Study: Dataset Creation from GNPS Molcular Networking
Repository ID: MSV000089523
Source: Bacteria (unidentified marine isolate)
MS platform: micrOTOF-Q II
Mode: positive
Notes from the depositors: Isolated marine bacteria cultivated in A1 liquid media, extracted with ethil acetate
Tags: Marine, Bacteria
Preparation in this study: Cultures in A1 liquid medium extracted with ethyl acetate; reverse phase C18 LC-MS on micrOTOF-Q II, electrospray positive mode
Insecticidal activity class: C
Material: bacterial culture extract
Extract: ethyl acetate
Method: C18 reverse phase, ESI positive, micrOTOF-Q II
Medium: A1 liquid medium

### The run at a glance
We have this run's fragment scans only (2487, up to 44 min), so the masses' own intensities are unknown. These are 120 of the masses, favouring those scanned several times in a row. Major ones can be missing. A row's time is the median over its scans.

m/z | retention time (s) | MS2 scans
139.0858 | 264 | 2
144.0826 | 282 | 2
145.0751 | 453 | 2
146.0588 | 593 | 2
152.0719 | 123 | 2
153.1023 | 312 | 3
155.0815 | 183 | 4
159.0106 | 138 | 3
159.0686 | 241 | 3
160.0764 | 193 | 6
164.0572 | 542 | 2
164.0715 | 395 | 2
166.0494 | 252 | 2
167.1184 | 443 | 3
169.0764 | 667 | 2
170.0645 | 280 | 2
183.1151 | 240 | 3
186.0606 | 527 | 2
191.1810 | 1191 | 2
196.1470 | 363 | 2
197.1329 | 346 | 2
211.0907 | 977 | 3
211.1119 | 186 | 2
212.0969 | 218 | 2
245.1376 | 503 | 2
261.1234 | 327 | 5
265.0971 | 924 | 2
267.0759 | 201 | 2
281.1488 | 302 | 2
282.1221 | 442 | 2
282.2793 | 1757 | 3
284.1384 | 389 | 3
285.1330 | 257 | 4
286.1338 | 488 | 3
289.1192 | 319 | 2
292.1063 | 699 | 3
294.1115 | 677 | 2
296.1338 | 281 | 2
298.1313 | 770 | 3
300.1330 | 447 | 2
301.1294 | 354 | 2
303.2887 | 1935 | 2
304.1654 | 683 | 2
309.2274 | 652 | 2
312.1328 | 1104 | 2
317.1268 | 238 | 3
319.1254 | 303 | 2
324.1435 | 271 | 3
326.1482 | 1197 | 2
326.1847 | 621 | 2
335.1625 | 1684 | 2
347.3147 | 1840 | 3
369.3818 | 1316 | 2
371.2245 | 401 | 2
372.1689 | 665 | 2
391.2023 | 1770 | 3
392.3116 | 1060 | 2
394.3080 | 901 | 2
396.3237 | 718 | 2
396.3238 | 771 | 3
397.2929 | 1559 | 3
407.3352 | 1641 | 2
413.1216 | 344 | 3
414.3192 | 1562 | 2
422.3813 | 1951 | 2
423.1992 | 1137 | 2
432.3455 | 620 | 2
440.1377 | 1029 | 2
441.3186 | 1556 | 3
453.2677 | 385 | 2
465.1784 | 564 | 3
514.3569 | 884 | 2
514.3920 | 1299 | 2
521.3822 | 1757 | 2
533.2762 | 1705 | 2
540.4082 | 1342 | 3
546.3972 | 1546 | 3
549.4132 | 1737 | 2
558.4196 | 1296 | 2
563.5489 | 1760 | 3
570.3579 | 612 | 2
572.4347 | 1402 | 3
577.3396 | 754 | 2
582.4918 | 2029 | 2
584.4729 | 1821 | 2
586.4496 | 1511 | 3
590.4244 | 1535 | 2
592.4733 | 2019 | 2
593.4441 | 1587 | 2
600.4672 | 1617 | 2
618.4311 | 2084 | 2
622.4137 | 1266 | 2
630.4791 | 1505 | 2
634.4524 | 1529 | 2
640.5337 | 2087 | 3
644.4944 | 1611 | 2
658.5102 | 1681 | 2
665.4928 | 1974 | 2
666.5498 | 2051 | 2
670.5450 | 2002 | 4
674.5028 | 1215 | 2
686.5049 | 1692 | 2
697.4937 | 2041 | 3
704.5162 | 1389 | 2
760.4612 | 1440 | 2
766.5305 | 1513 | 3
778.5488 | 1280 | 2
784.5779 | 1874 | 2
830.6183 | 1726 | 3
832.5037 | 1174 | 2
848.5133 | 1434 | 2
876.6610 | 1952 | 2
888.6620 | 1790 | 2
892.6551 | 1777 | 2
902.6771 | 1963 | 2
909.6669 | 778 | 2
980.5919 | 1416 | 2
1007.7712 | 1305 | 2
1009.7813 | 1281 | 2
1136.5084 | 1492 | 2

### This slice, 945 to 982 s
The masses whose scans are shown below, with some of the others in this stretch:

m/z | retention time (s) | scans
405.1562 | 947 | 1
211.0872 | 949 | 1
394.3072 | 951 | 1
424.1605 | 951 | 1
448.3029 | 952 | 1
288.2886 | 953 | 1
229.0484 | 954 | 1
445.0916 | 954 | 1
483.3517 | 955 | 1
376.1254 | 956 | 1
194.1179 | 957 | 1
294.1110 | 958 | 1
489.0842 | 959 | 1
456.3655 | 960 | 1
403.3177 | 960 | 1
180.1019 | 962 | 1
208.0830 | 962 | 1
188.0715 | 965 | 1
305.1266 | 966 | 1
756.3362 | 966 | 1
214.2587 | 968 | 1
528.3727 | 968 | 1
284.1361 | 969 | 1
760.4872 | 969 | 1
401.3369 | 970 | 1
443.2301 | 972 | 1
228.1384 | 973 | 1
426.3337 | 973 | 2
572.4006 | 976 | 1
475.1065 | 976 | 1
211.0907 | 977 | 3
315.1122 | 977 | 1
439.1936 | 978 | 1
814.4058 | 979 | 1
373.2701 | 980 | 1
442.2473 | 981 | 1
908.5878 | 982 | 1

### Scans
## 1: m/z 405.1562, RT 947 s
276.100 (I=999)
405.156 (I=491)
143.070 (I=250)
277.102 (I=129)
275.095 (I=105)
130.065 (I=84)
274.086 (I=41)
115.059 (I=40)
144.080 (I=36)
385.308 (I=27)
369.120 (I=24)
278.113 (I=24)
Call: Ranked ion formulas (unconfirmed): C20H23F2N4OS+, score 0.88. The first would be C20H22F2N4OS as [M+H]+. Under C20H23F2N4OS+: fragments: 143.070 C5H8FN4+, 115.059 C6H11S+.

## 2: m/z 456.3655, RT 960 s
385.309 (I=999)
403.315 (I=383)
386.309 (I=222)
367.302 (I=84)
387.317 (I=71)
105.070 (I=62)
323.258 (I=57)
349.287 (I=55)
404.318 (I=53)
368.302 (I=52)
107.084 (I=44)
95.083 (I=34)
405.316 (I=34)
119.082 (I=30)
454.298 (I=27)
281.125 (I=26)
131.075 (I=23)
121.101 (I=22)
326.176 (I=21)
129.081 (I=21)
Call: Tentatively CC(O)C(O)CCC(C)C1CCC2C3C(O)CC4CC(O)CCC4(C)C3CC(O)C12C or a related isomer (C26H46O5, [M+NH4]+). Estimated probability 0.52.
Peaks: 105.070 = C8H9+; 107.084 = C8H11+; 323.258 = C20H35O3+; 367.302 = C26H39O+; 385.309 = C26H41O2+; 403.315 = C26H43O3+ (loss of 2 H2O + NH3)
Possible structures for C26H46O5 [M+NH4]+ (probability): CC(O)C(O)CCC(C)C1CCC2C3C(O)CC4CC(O)CCC4(C)C3CC(O)C12C, p=26%; CC(CCC(O)CCO)C1CCC2C3C(O)CC4CC(O)CCC4(C)C3CC(O)C12C, p=15%; other, p=59%

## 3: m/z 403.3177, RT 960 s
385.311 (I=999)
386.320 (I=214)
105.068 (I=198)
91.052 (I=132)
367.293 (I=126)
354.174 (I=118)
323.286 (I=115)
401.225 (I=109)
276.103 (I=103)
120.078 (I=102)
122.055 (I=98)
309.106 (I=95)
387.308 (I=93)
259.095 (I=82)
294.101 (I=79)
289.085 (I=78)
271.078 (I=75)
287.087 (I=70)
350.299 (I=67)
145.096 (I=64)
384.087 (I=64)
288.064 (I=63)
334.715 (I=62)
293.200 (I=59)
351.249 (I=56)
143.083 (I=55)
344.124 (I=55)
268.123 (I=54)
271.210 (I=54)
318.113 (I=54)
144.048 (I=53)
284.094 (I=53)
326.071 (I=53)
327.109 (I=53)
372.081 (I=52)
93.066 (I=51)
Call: Elutes with scan 2, and the two masses fit one molecule, C26H46O5, as [M+NH4]+ there and [M+H-2H2O]+ here. From this scan alone: Precursor loses 2 H2O to 367.293. Ranked ion formulas (unconfirmed): C26H43O3+, score 0.40.

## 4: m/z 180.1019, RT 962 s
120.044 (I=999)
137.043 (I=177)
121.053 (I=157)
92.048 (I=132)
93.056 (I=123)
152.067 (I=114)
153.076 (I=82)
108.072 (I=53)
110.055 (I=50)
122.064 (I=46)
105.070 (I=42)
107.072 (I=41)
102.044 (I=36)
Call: Ion C10H14NO2+, likely [M+H]+ of C10H13NO2; structure open. Estimated probability 0.99.
Peaks: 92.048 = C6H6N+ (loss of C4H8O2); 105.070 = C8H9+ (loss of C2H5NO2); 120.044 = C7H6NO+ (loss of C3H8O)

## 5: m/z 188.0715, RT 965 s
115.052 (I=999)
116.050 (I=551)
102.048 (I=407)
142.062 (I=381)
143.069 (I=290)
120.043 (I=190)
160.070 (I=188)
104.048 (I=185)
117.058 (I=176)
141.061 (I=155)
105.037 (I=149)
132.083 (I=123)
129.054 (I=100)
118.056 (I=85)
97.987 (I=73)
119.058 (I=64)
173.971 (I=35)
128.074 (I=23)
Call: Composition C11H10NO2+; not identified further. Much of the strong signal is not assigned to this ion.

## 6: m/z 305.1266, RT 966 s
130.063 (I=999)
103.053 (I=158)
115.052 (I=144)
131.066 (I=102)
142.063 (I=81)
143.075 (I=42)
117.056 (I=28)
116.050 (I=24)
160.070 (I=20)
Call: Ion C19H17N2O2+, likely [M+H]+ of C19H16N2O2; structure open. Estimated probability 0.97. Class: Indoles and derivatives.
Peaks: 103.053 = C8H7+; 130.063 = C9H8N+; 142.063 = C10H8N+
Possible structures for C19H16N2O2 [M+H]+ (probability): O=C(Cc1c[nH]c2ccccc12)OCc1c[nH]c2ccccc12 (in silico), p=17%; 2-(Indol-3-ylmethyl)indol-3-ylacetic acid, O=C(O)Cc1c(Cc2c[nH]c3ccccc23)[nH]c2ccccc12, p=11%; other, p=72%

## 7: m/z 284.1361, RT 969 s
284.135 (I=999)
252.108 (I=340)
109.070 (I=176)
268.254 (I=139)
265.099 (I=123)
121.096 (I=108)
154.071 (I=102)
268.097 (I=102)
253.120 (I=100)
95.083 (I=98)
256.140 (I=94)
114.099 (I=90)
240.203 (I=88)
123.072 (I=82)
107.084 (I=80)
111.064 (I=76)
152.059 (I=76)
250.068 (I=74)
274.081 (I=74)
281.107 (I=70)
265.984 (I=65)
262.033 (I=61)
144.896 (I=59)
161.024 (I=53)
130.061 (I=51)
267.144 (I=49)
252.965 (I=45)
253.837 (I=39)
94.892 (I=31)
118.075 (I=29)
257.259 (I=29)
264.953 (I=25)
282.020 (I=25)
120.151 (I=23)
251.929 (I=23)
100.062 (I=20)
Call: Precursor loses CO to 256.140, CH4O to 252.108.

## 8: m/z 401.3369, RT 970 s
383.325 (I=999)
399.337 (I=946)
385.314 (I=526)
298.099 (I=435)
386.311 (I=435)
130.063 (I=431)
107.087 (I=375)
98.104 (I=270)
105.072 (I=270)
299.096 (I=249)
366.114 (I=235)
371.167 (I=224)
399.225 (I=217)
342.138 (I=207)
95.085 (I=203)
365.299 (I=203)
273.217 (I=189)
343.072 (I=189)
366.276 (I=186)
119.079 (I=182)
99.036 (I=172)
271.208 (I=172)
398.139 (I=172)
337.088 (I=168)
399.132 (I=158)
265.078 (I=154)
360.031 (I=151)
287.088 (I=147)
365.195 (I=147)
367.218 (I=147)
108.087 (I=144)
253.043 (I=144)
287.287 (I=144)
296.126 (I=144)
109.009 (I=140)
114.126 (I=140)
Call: Precursor loses H2O to 383.325. By mass alone: 119.079 C4H11N2O2+, 114.126 C7H16N+.

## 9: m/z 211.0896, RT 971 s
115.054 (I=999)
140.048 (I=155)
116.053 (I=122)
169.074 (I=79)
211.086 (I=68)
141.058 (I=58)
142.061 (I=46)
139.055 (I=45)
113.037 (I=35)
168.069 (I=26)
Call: Ranked ion formulas (unconfirmed): C10H15N2OS+, score 0.47.

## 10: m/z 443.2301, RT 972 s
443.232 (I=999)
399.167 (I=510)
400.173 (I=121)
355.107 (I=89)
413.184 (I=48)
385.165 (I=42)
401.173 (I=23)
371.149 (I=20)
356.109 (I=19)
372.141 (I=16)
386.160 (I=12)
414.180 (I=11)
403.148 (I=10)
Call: Tentative: Rhodamine B (C28H31N2O3, [M]+), C(C)[N+](CC)=c1ccc2c(-c3ccccc3C(=O)O)c3ccc(N(CC)CC)cc3oc-2c1, or a close isomer.
Peaks: 399.167 = C25H23N2O3+ (loss of C3H8); 413.184 = C26H25N2O3+ (loss of C2H6); 443.232 = precursor

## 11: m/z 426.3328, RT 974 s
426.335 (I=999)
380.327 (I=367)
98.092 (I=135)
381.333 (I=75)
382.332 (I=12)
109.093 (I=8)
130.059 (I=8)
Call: Best ion formula, uncertain: C28H44NO2+. Estimated probability 0.89.
Peaks: 380.327 = C27H42N+ (loss of CH2O2); 426.335 = precursor

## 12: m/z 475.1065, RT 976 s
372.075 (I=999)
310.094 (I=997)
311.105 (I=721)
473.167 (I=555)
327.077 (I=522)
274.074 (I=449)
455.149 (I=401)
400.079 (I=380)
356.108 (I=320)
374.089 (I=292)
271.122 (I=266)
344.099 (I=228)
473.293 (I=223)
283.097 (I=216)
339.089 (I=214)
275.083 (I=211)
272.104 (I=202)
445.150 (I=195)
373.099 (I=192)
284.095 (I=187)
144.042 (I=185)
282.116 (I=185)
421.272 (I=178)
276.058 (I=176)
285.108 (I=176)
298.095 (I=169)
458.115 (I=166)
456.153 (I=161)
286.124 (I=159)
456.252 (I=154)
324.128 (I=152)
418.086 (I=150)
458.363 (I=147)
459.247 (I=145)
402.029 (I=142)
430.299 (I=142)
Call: Ranked ion formulas (unconfirmed): C23H25O7P2+, score 0.16.

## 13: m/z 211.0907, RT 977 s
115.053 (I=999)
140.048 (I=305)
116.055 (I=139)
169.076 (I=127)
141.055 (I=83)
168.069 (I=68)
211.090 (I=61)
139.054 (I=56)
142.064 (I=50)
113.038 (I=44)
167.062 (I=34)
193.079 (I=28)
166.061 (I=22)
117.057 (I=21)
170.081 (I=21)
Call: Ranked ion formulas (unconfirmed): C10H15N2OS+, score 0.20.

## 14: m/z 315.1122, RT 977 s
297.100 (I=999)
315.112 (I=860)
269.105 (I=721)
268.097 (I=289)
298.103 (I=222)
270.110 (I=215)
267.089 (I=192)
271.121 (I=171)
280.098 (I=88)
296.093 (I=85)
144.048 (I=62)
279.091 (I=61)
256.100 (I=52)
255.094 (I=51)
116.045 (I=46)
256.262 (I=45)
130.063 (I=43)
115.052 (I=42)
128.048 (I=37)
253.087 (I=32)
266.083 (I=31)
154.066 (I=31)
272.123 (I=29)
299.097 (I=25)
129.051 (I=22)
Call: Likely metal adduct ion. Estimated probability 0.52.

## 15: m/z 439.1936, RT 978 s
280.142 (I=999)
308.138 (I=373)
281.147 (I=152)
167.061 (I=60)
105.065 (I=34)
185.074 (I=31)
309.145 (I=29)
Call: Ion C23H27N4O5+, likely [M+H]+ of C23H26N4O5; structure open. Estimated probability 0.92. Class: Carboxylic acids and derivatives.
Peaks: 167.061 = C11H7N2+; 280.142 = C17H18N3O+; 308.138 = C18H18N3O2+

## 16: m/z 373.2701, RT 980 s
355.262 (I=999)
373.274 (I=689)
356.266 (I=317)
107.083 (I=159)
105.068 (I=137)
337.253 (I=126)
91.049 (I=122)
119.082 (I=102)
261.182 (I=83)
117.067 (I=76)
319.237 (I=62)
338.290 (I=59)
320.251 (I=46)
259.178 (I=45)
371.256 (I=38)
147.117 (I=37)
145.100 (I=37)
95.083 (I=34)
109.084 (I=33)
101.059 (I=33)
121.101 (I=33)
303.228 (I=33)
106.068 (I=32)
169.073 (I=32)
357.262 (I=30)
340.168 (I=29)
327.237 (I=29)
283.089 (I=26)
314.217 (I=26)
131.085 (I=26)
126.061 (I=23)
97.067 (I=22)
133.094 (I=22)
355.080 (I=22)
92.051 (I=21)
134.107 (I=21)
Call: Best ion formula, uncertain: C24H37O3+. A better scan would help confirm this. Estimated probability 0.86.
Peaks: 105.068 = C8H9+; 107.083 = C8H11+; 261.182 = C17H25O2+; 319.237 = C24H31+ (loss of 3 H2O); 337.253 = C24H33O+ (loss of 2 H2O); 355.262 = C24H35O2+ (loss of H2O); 373.274 = precursor

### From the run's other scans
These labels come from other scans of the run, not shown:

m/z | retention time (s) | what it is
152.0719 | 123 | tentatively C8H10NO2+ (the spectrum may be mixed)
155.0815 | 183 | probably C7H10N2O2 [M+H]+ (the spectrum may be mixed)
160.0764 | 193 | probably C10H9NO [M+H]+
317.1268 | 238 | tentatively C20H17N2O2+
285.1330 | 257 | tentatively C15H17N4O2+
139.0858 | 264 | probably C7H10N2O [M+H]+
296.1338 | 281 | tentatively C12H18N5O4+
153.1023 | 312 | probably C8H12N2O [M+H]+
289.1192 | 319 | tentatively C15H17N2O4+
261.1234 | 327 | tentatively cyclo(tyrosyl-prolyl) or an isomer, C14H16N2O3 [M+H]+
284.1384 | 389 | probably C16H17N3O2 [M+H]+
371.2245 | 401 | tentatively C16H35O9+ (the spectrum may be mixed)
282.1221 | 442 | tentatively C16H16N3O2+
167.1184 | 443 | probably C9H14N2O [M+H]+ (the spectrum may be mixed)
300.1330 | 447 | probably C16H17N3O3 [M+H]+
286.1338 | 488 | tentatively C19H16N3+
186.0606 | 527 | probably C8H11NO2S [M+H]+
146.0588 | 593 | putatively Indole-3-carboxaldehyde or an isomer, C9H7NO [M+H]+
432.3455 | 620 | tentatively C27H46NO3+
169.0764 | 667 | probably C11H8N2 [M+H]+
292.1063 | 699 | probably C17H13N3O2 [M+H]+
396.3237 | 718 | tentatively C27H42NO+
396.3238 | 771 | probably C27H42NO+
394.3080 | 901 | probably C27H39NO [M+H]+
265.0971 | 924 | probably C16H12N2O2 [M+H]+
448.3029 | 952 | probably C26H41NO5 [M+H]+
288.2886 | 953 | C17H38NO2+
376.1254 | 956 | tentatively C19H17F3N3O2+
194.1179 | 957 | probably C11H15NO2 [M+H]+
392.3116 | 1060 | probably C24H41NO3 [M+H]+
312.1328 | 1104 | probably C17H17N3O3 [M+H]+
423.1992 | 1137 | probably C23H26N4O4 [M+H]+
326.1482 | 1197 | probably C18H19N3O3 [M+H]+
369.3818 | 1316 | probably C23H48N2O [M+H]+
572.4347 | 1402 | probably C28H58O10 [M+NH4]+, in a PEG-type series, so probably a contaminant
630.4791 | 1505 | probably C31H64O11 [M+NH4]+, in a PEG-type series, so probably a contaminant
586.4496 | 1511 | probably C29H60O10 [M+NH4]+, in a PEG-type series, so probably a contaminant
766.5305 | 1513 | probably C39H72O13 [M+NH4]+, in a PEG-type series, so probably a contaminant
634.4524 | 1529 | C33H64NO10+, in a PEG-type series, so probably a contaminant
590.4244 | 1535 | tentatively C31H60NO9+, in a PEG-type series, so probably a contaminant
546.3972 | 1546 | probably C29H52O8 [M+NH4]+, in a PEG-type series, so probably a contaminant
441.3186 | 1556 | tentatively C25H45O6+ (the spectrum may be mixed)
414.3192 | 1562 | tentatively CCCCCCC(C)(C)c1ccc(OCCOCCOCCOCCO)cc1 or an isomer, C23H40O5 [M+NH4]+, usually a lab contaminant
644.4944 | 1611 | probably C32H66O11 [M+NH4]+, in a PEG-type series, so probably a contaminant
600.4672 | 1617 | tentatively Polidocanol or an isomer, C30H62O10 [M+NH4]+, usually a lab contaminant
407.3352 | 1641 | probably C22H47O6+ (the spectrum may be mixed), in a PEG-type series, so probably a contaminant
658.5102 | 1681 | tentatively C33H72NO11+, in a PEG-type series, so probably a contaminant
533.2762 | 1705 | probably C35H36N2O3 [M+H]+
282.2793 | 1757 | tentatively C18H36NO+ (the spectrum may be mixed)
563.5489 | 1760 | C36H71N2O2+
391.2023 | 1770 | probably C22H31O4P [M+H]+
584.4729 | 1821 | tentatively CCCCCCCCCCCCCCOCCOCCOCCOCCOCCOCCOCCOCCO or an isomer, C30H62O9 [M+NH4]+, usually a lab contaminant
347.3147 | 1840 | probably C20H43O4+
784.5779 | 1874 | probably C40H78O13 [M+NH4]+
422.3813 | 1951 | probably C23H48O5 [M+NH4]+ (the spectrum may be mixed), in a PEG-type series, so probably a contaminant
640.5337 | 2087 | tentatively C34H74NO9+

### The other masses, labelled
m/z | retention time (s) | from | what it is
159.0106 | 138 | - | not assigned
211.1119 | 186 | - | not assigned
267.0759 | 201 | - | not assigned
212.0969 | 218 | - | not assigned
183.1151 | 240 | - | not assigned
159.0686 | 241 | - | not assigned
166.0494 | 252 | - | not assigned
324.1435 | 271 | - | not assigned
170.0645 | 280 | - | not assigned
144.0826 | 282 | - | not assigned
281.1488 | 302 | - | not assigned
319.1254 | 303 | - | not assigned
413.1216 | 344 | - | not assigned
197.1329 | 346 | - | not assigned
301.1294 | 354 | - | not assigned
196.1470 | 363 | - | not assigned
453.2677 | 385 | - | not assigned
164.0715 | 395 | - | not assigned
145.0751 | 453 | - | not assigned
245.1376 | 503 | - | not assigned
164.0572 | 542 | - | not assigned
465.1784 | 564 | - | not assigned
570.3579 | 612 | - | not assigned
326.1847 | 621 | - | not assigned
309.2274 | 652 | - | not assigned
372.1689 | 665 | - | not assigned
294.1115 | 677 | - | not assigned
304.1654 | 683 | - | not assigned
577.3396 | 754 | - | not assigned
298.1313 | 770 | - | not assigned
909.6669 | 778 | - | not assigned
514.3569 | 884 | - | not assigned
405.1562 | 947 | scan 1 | not assigned
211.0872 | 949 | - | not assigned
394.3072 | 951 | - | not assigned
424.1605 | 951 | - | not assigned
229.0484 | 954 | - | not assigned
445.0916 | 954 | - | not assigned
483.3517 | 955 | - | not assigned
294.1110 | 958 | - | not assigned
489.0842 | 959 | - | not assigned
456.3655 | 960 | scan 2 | tentatively CC(O)C(O)CCC(C)C1CCC2C3C(O)CC4CC(O)CCC4(C)C3CC(O)C12C or an isomer, C26H46O5 [M+NH4]+
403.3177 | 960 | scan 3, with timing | probably [M+H-2H2O]+ of the molecule that gives 456.3655 (C26H46O5)
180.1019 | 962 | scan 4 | probably C10H13NO2 [M+H]+
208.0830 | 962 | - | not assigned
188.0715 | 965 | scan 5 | probably C11H10NO2+ (the spectrum may be mixed)
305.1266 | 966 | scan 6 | probably C19H16N2O2 [M+H]+
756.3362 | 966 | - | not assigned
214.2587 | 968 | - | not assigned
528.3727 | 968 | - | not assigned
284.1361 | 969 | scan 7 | not assigned
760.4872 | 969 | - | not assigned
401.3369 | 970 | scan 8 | not assigned
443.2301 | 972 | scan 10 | tentatively Rhodamine B or an isomer, C28H31N2O3 [M]+, usually a lab contaminant
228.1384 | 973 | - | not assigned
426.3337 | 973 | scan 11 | tentatively C28H44NO2+
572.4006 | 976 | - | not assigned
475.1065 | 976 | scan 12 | not assigned
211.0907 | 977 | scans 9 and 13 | not assigned
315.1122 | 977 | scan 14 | probably a metal adduct ion
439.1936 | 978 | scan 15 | probably C23H26N4O5 [M+H]+
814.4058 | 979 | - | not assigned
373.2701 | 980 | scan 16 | tentatively C24H37O3+
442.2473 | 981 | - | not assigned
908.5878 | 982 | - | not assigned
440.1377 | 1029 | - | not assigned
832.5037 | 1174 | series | probably an ethoxylated polymer, in a series with steps of C2H4O
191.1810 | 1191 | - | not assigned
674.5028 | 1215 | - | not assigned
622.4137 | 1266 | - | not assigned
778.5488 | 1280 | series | probably an ethoxylated polymer, in a series with steps of C2H4O
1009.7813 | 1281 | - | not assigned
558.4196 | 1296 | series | probably an ethoxylated polymer, in a series with steps of C2H4O
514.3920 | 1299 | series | probably an ethoxylated polymer, in a series with steps of C2H4O
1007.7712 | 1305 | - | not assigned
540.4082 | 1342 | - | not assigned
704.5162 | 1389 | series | probably an ethoxylated polymer, in a series with steps of C2H4O
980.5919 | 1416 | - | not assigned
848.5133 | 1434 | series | probably an ethoxylated polymer, in a series with steps of C2H4O
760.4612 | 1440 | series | probably an ethoxylated polymer, in a series with steps of C2H4O
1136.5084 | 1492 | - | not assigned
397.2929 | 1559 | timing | probably [M+H]+ of the molecule that gives 414.3192 (tentatively CCCCCCC(C)(C)c1ccc(OCCOCCOCCOCCO)cc1 or an isomer), usually a lab contaminant
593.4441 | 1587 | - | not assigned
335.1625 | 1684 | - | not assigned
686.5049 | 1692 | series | probably an ethoxylated polymer, in a series with steps of C2H4O
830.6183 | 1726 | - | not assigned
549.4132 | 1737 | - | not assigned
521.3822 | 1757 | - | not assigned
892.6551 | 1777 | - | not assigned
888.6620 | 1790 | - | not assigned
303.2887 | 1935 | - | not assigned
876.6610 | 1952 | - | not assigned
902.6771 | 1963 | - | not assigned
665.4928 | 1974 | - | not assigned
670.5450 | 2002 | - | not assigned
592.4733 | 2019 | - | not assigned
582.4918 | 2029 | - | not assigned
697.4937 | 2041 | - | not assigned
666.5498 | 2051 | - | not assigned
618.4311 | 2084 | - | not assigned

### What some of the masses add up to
- At 960 s, 2 masses probably come from one molecule, tentatively CC(O)C(O)CCC(C)C1CCC2C3C(O)CC4CC(O)CCC4(C)C3CC(O)C12C or an isomer (C26H46O5): 456.3655 [M+NH4]+ and 403.3177 [M+H-2H2O]+.
- At 1562 s, 2 masses probably come from one molecule, tentatively CCCCCCC(C)(C)c1ccc(OCCOCCOCCOCCO)cc1 or an isomer (C23H40O5), usually a lab contaminant: 414.3192 [M+NH4]+ and 397.2929 [M+H]+.